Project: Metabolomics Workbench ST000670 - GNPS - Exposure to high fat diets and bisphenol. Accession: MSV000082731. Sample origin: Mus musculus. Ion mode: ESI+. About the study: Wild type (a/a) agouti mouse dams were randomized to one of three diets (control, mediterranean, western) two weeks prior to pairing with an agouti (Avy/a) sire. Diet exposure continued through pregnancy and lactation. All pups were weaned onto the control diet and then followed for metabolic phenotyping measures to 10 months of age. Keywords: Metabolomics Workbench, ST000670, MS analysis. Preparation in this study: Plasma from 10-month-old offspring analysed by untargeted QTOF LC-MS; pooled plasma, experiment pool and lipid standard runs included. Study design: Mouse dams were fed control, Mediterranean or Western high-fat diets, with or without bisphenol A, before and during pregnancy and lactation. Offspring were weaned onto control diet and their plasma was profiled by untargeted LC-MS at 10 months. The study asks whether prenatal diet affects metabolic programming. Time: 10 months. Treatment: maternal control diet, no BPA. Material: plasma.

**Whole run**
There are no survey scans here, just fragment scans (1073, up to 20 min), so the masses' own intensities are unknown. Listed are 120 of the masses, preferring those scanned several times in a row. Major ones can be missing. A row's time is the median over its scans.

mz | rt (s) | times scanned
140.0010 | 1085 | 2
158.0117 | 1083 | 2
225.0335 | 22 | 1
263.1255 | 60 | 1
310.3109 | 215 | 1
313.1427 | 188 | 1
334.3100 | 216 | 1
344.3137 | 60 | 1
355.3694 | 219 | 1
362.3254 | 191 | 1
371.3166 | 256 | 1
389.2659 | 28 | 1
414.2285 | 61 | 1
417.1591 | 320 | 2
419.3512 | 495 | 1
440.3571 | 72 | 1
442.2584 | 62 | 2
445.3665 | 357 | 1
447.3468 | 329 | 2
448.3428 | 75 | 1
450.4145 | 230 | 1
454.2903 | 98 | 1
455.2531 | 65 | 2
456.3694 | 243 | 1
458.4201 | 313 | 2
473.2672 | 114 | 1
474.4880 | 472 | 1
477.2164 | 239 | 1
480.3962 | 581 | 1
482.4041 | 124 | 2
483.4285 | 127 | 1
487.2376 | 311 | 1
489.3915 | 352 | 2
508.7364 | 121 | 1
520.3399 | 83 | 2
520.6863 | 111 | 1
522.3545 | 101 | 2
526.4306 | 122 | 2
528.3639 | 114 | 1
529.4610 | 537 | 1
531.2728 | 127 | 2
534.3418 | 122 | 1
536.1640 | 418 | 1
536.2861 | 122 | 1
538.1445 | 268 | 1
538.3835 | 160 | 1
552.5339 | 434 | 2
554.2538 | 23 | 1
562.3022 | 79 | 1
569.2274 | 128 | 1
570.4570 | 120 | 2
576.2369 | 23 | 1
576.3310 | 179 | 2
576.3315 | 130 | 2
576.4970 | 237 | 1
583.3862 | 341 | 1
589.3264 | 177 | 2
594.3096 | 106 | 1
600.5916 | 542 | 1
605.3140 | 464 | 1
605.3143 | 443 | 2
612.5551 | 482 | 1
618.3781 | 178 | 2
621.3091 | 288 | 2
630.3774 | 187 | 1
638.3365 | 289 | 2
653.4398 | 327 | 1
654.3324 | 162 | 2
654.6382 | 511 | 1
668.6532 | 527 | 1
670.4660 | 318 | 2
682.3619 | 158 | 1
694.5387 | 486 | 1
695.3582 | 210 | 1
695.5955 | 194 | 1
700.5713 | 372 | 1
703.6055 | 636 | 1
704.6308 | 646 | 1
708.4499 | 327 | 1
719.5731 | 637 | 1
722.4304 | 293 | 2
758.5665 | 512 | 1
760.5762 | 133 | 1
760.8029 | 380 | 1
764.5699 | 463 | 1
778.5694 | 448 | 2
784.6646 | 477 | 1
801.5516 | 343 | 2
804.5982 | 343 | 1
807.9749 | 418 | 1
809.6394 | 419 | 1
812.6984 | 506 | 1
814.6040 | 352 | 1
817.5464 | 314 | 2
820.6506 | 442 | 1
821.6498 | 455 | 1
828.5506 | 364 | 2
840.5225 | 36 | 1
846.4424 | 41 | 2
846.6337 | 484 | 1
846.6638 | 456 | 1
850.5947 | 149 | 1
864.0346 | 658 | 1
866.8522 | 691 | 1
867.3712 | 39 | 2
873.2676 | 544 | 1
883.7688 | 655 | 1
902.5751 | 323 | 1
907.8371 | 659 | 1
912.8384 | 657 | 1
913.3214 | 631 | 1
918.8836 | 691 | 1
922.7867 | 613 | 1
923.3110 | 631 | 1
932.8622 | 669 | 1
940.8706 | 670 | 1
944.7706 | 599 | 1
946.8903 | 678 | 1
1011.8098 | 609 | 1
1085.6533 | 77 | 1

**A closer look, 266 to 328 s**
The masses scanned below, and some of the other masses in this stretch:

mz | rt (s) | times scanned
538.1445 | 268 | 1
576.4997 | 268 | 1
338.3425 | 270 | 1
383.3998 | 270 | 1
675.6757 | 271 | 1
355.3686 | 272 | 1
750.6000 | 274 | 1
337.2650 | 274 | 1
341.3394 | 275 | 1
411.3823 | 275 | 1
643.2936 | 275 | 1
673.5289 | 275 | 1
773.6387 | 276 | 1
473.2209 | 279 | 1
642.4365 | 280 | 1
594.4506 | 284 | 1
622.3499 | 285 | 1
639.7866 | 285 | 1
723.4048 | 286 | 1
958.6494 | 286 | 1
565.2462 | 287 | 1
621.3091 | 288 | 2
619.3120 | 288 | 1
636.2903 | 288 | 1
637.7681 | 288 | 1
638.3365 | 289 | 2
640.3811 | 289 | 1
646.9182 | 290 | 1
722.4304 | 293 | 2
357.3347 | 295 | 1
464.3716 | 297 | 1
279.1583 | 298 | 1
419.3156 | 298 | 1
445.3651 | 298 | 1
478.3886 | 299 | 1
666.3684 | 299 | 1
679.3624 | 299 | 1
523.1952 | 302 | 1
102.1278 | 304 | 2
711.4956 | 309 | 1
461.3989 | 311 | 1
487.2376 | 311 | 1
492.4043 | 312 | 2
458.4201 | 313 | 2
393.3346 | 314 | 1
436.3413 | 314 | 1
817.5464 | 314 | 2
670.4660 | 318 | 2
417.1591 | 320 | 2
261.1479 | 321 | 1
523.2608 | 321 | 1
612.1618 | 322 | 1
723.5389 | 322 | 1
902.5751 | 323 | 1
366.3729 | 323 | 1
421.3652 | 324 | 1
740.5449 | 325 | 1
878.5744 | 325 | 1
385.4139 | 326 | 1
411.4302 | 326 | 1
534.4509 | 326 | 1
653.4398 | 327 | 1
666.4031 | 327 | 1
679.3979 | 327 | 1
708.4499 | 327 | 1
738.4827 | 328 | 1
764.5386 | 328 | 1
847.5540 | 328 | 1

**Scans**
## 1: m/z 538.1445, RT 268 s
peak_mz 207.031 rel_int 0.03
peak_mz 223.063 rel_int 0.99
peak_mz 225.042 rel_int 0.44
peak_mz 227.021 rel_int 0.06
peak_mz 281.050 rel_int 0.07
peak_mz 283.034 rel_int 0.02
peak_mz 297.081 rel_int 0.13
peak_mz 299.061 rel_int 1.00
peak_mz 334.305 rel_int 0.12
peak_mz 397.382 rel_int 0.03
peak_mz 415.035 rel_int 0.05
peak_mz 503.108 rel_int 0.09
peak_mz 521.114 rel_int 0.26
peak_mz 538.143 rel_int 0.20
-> Reads as siloxane background ion. (p = 0.95)

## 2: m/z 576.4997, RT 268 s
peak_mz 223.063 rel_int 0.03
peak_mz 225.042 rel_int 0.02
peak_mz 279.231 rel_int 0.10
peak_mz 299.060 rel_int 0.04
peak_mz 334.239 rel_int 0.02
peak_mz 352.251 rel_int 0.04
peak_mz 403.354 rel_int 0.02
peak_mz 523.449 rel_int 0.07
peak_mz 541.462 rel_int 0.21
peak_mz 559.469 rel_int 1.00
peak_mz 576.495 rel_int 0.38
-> Ion C36H66NO4+, likely [M+NH4]+ of C36H62O4; structure open. (p = 0.94)

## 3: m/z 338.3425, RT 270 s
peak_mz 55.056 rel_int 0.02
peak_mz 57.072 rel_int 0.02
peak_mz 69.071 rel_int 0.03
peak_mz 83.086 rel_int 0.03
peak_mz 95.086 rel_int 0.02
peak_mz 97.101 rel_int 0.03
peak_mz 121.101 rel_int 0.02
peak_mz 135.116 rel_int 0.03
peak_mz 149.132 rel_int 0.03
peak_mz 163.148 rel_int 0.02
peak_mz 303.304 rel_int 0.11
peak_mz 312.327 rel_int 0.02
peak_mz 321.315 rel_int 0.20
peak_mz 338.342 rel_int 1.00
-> [M+H]+ of FA 22:1 amide, C22H43NO; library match, given at the level the spectrum supports. Class: fatty acid amide.

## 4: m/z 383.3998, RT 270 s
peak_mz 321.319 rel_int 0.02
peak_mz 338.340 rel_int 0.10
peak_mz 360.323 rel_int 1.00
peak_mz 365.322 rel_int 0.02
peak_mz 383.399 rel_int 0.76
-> The ion is C24H51N2O+. A better scan would help confirm this.

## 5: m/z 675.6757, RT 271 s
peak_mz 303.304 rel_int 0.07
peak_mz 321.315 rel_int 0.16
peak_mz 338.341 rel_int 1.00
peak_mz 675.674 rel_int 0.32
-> Elutes with scan 3, and the two masses fit one molecule, C22H43NO, as [M+H]+ there and [2M+H]+ here. So this ion is probably C44H87N2O2+.

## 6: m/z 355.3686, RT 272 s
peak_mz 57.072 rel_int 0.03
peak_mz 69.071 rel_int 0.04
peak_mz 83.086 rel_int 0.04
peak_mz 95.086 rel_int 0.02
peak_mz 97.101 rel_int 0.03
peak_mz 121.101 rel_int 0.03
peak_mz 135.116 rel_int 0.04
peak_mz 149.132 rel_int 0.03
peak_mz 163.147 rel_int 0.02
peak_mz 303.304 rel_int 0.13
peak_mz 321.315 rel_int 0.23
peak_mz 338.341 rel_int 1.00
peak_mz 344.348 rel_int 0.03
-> Elutes with scan 3, and the two masses fit one molecule, C22H43NO, as [M+H]+ there and [M+NH4]+ here. That would make the ion C22H47N2O+.

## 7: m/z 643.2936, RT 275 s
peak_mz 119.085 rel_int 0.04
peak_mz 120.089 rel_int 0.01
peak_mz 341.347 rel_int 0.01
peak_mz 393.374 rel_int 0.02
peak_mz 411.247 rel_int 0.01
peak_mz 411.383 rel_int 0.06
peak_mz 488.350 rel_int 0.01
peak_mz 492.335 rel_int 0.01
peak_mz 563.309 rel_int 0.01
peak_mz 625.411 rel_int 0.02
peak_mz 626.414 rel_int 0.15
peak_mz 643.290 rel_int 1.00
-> Ion formula probably C33H50NaO7P2+. This ion alone may not settle the call.

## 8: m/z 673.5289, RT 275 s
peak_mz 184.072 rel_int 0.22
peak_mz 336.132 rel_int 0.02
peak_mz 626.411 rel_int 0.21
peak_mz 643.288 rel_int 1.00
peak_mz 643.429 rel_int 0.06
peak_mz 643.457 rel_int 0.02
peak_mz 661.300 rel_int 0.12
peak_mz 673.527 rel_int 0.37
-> The ion is C37H74N2O6P+. Some main peaks are unassigned, so the spectrum may be mixed.

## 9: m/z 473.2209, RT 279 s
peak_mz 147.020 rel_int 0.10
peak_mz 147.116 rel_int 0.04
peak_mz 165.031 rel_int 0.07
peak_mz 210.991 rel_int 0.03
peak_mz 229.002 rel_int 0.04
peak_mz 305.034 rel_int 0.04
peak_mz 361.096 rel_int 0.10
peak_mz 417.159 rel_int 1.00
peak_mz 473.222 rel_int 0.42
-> Mass differences fit C4H8 to 417.159. Formula candidates: C23H39O6P2+, score 0.25.

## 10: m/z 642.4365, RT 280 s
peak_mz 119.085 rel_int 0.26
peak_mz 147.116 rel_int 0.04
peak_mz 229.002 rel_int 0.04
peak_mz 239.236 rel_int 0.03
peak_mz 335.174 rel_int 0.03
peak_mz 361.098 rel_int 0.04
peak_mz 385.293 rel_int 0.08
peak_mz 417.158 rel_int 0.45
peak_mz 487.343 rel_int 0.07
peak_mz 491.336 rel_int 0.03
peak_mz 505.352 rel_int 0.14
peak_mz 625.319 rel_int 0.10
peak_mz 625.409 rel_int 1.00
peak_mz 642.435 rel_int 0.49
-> Mass differences fit NH3 to 625.409. Fragments with one fitting formula: 119.085 C9H11+.

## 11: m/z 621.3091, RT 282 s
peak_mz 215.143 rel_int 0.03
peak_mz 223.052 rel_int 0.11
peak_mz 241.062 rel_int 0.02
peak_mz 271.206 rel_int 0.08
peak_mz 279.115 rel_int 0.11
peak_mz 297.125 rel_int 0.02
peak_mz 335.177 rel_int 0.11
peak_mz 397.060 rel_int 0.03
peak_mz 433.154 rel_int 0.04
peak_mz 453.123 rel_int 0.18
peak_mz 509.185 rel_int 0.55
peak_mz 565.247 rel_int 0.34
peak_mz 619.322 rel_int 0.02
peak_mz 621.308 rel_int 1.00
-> Ion C33H51O7P2+, likely [M+H]+ of C33H50O7P2; structure open. (p = 0.95) Class: Benzene and substituted derivatives.

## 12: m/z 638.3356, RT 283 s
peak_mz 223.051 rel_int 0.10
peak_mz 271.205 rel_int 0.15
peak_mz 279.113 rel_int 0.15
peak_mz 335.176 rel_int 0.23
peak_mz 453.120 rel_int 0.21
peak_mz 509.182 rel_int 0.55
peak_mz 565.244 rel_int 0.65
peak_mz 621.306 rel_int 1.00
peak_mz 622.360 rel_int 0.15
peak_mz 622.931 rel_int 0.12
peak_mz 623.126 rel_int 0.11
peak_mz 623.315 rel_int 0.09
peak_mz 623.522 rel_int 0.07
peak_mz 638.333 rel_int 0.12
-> Comes out with scan 11, and together they fit one molecule, C33H50O7P2, as [M+H]+ there and [M+NH4]+ here. So this ion is probably C33H54NO7P2+.
Possible structures for C33H50O7P2 [M+NH4]+ (probability):
  39% CC(C)(C)c1ccc(OP2OCC3(CO2)COP(=O)(Oc2ccc(C(C)(C)C)cc2C(C)(C)C)OC3)c(C(C)(C)C)c1
  61% other

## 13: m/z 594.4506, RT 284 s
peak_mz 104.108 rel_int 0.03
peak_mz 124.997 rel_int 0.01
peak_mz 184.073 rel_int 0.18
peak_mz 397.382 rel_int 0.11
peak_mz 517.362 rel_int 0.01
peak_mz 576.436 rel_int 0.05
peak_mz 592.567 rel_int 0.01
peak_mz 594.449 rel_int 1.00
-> lysophosphatidylcholine; LPC 23:0; C31H64NO7P; [M+H]+. Branching and the place of the chain on the backbone are not determined.

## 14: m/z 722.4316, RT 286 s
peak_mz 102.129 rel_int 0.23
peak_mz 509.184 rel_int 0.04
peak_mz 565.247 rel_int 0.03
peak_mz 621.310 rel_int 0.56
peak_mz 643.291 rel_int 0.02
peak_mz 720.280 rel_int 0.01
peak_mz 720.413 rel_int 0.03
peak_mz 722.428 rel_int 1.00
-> Fragments with one fitting formula: 102.129 C6H16N+. Formula candidates: C35H64NO14+, score 0.18.

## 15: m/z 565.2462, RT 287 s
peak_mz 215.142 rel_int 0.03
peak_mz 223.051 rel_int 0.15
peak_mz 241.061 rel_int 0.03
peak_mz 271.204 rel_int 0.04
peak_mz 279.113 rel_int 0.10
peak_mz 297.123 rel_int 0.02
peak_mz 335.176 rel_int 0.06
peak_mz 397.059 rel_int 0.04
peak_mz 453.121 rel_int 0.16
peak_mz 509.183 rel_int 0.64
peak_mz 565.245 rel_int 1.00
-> Mass differences fit C4H8 to 509.183. Ion formula probably C29H43O7P2+. (p = 0.58)

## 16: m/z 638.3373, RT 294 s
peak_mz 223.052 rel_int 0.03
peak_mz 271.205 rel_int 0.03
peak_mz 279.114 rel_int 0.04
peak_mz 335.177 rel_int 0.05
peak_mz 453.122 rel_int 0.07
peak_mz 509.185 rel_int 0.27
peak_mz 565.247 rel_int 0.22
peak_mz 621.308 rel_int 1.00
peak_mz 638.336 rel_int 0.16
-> Appears at about the same time as scan 11, and the two masses fit one molecule, C33H50O7P2, as [M+H]+ there and [M+NH4]+ here. The ion is then C33H54NO7P2+.
Possible structures for C33H50O7P2 [M+NH4]+ (probability):
  39% CC(C)(C)c1ccc(OP2OCC3(CO2)COP(=O)(Oc2ccc(C(C)(C)C)cc2C(C)(C)C)OC3)c(C(C)(C)C)c1
  61% other

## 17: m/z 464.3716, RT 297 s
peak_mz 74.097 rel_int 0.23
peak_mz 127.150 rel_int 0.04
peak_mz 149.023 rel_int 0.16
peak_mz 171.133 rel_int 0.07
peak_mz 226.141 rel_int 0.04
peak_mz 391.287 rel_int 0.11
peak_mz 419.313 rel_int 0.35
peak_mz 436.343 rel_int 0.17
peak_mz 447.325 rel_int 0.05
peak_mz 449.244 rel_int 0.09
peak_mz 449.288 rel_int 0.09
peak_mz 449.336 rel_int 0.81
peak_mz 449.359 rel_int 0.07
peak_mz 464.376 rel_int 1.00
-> Mass differences fit C2H4 to 436.343, C2H7N to 419.313. Ion formula probably C28H50NO4+. A better scan would help confirm this.

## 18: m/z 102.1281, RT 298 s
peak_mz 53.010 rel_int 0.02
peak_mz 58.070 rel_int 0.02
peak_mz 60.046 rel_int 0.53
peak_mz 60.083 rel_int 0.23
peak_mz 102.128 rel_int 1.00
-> Ion formula probably C6H16N+.

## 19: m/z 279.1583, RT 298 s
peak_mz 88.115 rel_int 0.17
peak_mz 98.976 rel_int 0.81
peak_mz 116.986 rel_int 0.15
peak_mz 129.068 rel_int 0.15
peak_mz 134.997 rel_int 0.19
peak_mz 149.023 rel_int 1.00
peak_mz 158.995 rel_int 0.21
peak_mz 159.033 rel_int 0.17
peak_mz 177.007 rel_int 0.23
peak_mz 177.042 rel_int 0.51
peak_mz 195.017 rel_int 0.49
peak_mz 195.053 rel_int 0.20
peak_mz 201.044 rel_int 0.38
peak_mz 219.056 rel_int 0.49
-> The ion is C16H23O4+. May be an in-source fragment. Some main peaks are unassigned, so the spectrum may be mixed.

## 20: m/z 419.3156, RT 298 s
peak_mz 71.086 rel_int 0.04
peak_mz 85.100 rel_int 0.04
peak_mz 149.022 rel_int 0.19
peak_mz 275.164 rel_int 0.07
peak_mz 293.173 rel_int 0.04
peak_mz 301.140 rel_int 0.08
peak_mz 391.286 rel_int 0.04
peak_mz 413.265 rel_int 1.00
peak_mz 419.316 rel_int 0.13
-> The ion is C26H43O4+. Some main peaks are unassigned, so the spectrum may be mixed.

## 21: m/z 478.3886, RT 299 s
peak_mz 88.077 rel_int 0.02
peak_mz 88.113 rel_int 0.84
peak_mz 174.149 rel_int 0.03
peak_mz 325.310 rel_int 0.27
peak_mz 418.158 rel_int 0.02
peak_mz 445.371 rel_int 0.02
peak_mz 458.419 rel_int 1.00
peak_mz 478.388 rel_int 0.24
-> The ion is C29H52NO4+. A better scan would help confirm this. (p = 0.95)

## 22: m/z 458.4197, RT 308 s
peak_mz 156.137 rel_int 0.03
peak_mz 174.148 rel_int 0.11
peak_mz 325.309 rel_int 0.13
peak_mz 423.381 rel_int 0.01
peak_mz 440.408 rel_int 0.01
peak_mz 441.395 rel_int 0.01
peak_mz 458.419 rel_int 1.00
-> The ion is C27H56NO4+. (p = 0.99) Class: Fatty Acyls.

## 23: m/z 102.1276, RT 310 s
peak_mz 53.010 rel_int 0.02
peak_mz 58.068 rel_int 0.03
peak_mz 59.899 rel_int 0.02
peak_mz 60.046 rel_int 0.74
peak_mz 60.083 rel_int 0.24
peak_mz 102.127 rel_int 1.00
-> Ion formula probably C6H16N+.

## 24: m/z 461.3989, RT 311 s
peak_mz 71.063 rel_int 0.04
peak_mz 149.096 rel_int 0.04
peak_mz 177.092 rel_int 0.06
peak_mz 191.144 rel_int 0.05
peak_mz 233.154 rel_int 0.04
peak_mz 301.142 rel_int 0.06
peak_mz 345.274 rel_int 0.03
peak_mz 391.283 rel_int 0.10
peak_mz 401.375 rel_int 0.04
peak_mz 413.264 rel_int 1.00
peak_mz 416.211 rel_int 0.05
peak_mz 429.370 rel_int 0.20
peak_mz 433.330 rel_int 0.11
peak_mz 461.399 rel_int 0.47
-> Ion formula probably C30H53O3+. A better scan would help confirm this. Some main peaks are unassigned, so the spectrum may be mixed.

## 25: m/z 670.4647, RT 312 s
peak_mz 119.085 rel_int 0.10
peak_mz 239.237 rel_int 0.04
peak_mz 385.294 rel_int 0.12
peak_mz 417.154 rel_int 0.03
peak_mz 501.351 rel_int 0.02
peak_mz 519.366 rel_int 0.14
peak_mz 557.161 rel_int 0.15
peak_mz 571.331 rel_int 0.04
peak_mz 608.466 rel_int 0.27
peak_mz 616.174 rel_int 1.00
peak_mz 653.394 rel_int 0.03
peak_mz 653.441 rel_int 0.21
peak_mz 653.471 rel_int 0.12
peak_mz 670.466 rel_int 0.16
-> Mass differences fit NH3 to 653.441. Ion formula probably C40H64NO7+. A better scan would help confirm this. Some main peaks are unassigned, so the spectrum may be mixed.

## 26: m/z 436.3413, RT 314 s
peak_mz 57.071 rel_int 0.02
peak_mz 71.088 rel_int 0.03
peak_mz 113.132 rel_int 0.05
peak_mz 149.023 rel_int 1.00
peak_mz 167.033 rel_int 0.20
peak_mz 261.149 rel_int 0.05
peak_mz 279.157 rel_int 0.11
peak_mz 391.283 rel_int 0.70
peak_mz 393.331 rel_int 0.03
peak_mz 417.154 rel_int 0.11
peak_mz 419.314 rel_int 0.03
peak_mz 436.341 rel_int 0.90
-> Ion C26H46NO4+, likely [M+NH4]+ of C26H42O4; structure open. (p = 0.94) Class: Benzene and substituted derivatives.

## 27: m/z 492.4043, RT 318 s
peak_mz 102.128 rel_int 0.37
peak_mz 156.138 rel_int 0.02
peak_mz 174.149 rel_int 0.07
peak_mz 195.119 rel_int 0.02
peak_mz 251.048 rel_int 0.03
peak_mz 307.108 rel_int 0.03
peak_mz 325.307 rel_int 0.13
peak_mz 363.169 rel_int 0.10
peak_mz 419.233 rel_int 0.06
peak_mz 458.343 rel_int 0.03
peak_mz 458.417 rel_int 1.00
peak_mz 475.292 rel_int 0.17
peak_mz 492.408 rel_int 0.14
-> Mass differences fit H2S to 458.417. Fragments with one fitting formula: 102.128 C6H16N+.

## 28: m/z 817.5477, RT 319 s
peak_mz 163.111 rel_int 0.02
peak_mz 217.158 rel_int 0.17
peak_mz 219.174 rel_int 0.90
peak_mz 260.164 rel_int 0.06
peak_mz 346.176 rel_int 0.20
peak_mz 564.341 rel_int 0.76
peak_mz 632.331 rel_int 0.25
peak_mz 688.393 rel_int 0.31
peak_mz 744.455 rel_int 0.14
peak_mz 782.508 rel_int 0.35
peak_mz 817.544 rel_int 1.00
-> Mass differences fit H2O + NH3 to 782.508. Ion C48H73N4O7+, likely [M+NH4]+ of C48H69N3O7; structure open. (p = 0.74). Class: Benzene and substituted derivatives.
Possible structures for C48H69N3O7 [M+NH4]+ (probability):
  12% CC(C)(C)c1cc(Cn2c(=O)n(Cc3cc(C(C)(C)C)c(O)c(C(C)(C)C)c3)c(=O)n(C(O)c3cc(C(C)(C)C)c(O)c(C(C)(C)C)c3)c2=O)cc(C(C)(C)C)c1O (in silico)
  4% CC(C)(C)c1cc(Cn2c(=O)n(Cc3cc(C(C)(C)C)c(O)c(C(C)(C)C)c3)c(=O)n(Cc3cc(C(C)(C)C)c(O)c(C(C)(C)CO)c3)c2=O)cc(C(C)(C)C)c1O (in silico)
  84% other

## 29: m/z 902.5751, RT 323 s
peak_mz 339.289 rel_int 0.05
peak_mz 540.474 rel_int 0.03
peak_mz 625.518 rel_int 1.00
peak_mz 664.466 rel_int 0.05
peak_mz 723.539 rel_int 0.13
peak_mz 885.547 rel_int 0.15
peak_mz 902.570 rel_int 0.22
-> phosphatidylinositol; PI 38:5; C47H81O13P; [M+NH4]+.

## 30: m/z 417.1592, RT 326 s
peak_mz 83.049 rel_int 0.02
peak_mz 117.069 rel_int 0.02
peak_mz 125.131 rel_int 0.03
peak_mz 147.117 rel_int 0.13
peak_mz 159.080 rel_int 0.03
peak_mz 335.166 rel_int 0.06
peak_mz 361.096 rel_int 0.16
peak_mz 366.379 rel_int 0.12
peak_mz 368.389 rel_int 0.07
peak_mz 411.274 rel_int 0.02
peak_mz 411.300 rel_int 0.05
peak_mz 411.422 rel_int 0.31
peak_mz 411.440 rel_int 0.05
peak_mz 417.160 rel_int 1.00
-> Mass differences fit C4H8 to 361.096. Fragments with one fitting formula: 147.117 C11H15+, 117.069 C9H9+.

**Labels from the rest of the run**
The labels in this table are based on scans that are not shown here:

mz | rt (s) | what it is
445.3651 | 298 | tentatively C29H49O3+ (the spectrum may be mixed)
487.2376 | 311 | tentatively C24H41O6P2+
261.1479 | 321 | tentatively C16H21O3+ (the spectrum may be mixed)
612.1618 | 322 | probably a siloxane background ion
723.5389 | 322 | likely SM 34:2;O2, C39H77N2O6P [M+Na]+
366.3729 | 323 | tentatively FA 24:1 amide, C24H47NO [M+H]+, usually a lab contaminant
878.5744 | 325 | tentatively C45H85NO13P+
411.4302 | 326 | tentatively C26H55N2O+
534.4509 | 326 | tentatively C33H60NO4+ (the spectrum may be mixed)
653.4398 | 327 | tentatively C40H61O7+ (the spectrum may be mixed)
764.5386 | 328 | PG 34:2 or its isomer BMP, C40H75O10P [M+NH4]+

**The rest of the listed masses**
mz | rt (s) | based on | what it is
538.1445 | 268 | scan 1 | probably a siloxane background ion
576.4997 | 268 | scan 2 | probably C36H62O4 [M+NH4]+
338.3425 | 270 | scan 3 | putatively FA 22:1 amide, C22H43NO [M+H]+, usually a lab contaminant
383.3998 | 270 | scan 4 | probably C24H51N2O+
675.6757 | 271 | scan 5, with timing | probably [2M+H]+ of the molecule that gives 338.3425 (putatively FA 22:1 amide), usually a lab contaminant
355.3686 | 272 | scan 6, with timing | probably [M+NH4]+ of the molecule that gives 338.3425 (putatively FA 22:1 amide), usually a lab contaminant
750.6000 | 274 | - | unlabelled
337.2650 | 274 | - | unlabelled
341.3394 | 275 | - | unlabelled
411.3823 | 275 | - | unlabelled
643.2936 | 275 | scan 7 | tentatively C33H50NaO7P2+
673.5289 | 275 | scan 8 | probably C37H74N2O6P+ (the spectrum may be mixed)
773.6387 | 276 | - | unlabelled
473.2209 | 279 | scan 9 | unlabelled
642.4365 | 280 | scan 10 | unlabelled
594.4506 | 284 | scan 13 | LPC 23:0, C31H64NO7P [M+H]+
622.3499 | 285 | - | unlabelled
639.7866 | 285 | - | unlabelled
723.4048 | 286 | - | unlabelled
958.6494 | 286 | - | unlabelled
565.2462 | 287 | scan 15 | tentatively C29H43O7P2+
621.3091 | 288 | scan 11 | probably C33H50O7P2 [M+H]+
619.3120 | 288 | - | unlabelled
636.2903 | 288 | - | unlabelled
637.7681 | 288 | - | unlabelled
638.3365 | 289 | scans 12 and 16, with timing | probably [M+NH4]+ of the molecule that gives 621.3091 (C33H50O7P2)
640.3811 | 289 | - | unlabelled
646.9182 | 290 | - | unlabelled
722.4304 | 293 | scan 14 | unlabelled
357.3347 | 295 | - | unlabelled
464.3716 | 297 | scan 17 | tentatively C28H50NO4+
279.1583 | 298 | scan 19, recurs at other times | probably C16H23O4+ (the spectrum may be mixed) (perhaps background, or a peak's tail)
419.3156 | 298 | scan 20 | probably C26H43O4+ (the spectrum may be mixed)
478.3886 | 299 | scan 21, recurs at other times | probably C29H52NO4+ (perhaps background, or a peak's tail)
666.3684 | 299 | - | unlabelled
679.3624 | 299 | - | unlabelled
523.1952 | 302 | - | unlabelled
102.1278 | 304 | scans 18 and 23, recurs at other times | tentatively C6H16N+ (perhaps background, or a peak's tail)
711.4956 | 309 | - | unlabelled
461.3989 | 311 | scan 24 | tentatively C30H53O3+ (the spectrum may be mixed)
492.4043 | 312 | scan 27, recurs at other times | unlabelled (perhaps background, or a peak's tail)
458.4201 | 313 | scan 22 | C27H56NO4+
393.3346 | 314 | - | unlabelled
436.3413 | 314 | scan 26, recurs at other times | probably C26H42O4 [M+NH4]+ (perhaps background, or a peak's tail)
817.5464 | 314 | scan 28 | probably C48H69N3O7 [M+NH4]+
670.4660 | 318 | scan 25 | tentatively C40H64NO7+ (the spectrum may be mixed)
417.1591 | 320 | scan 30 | unlabelled
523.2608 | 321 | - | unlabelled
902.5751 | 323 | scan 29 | PI 38:5, C47H81O13P [M+NH4]+
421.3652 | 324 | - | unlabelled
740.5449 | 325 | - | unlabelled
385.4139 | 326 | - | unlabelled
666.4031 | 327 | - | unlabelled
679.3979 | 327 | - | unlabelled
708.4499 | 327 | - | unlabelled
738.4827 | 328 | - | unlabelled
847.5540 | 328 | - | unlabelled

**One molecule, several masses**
- At 270 s, 3 masses probably come from one molecule, putatively FA 22:1 amide (C22H43NO), usually a lab contaminant: 338.3425 [M+H]+, 355.3686 [M+NH4]+ and 675.6757 [2M+H]+.
- At 288 s, 2 masses probably come from one molecule, C33H50O7P2: 621.3091 [M+H]+ and 638.3365 [M+NH4]+.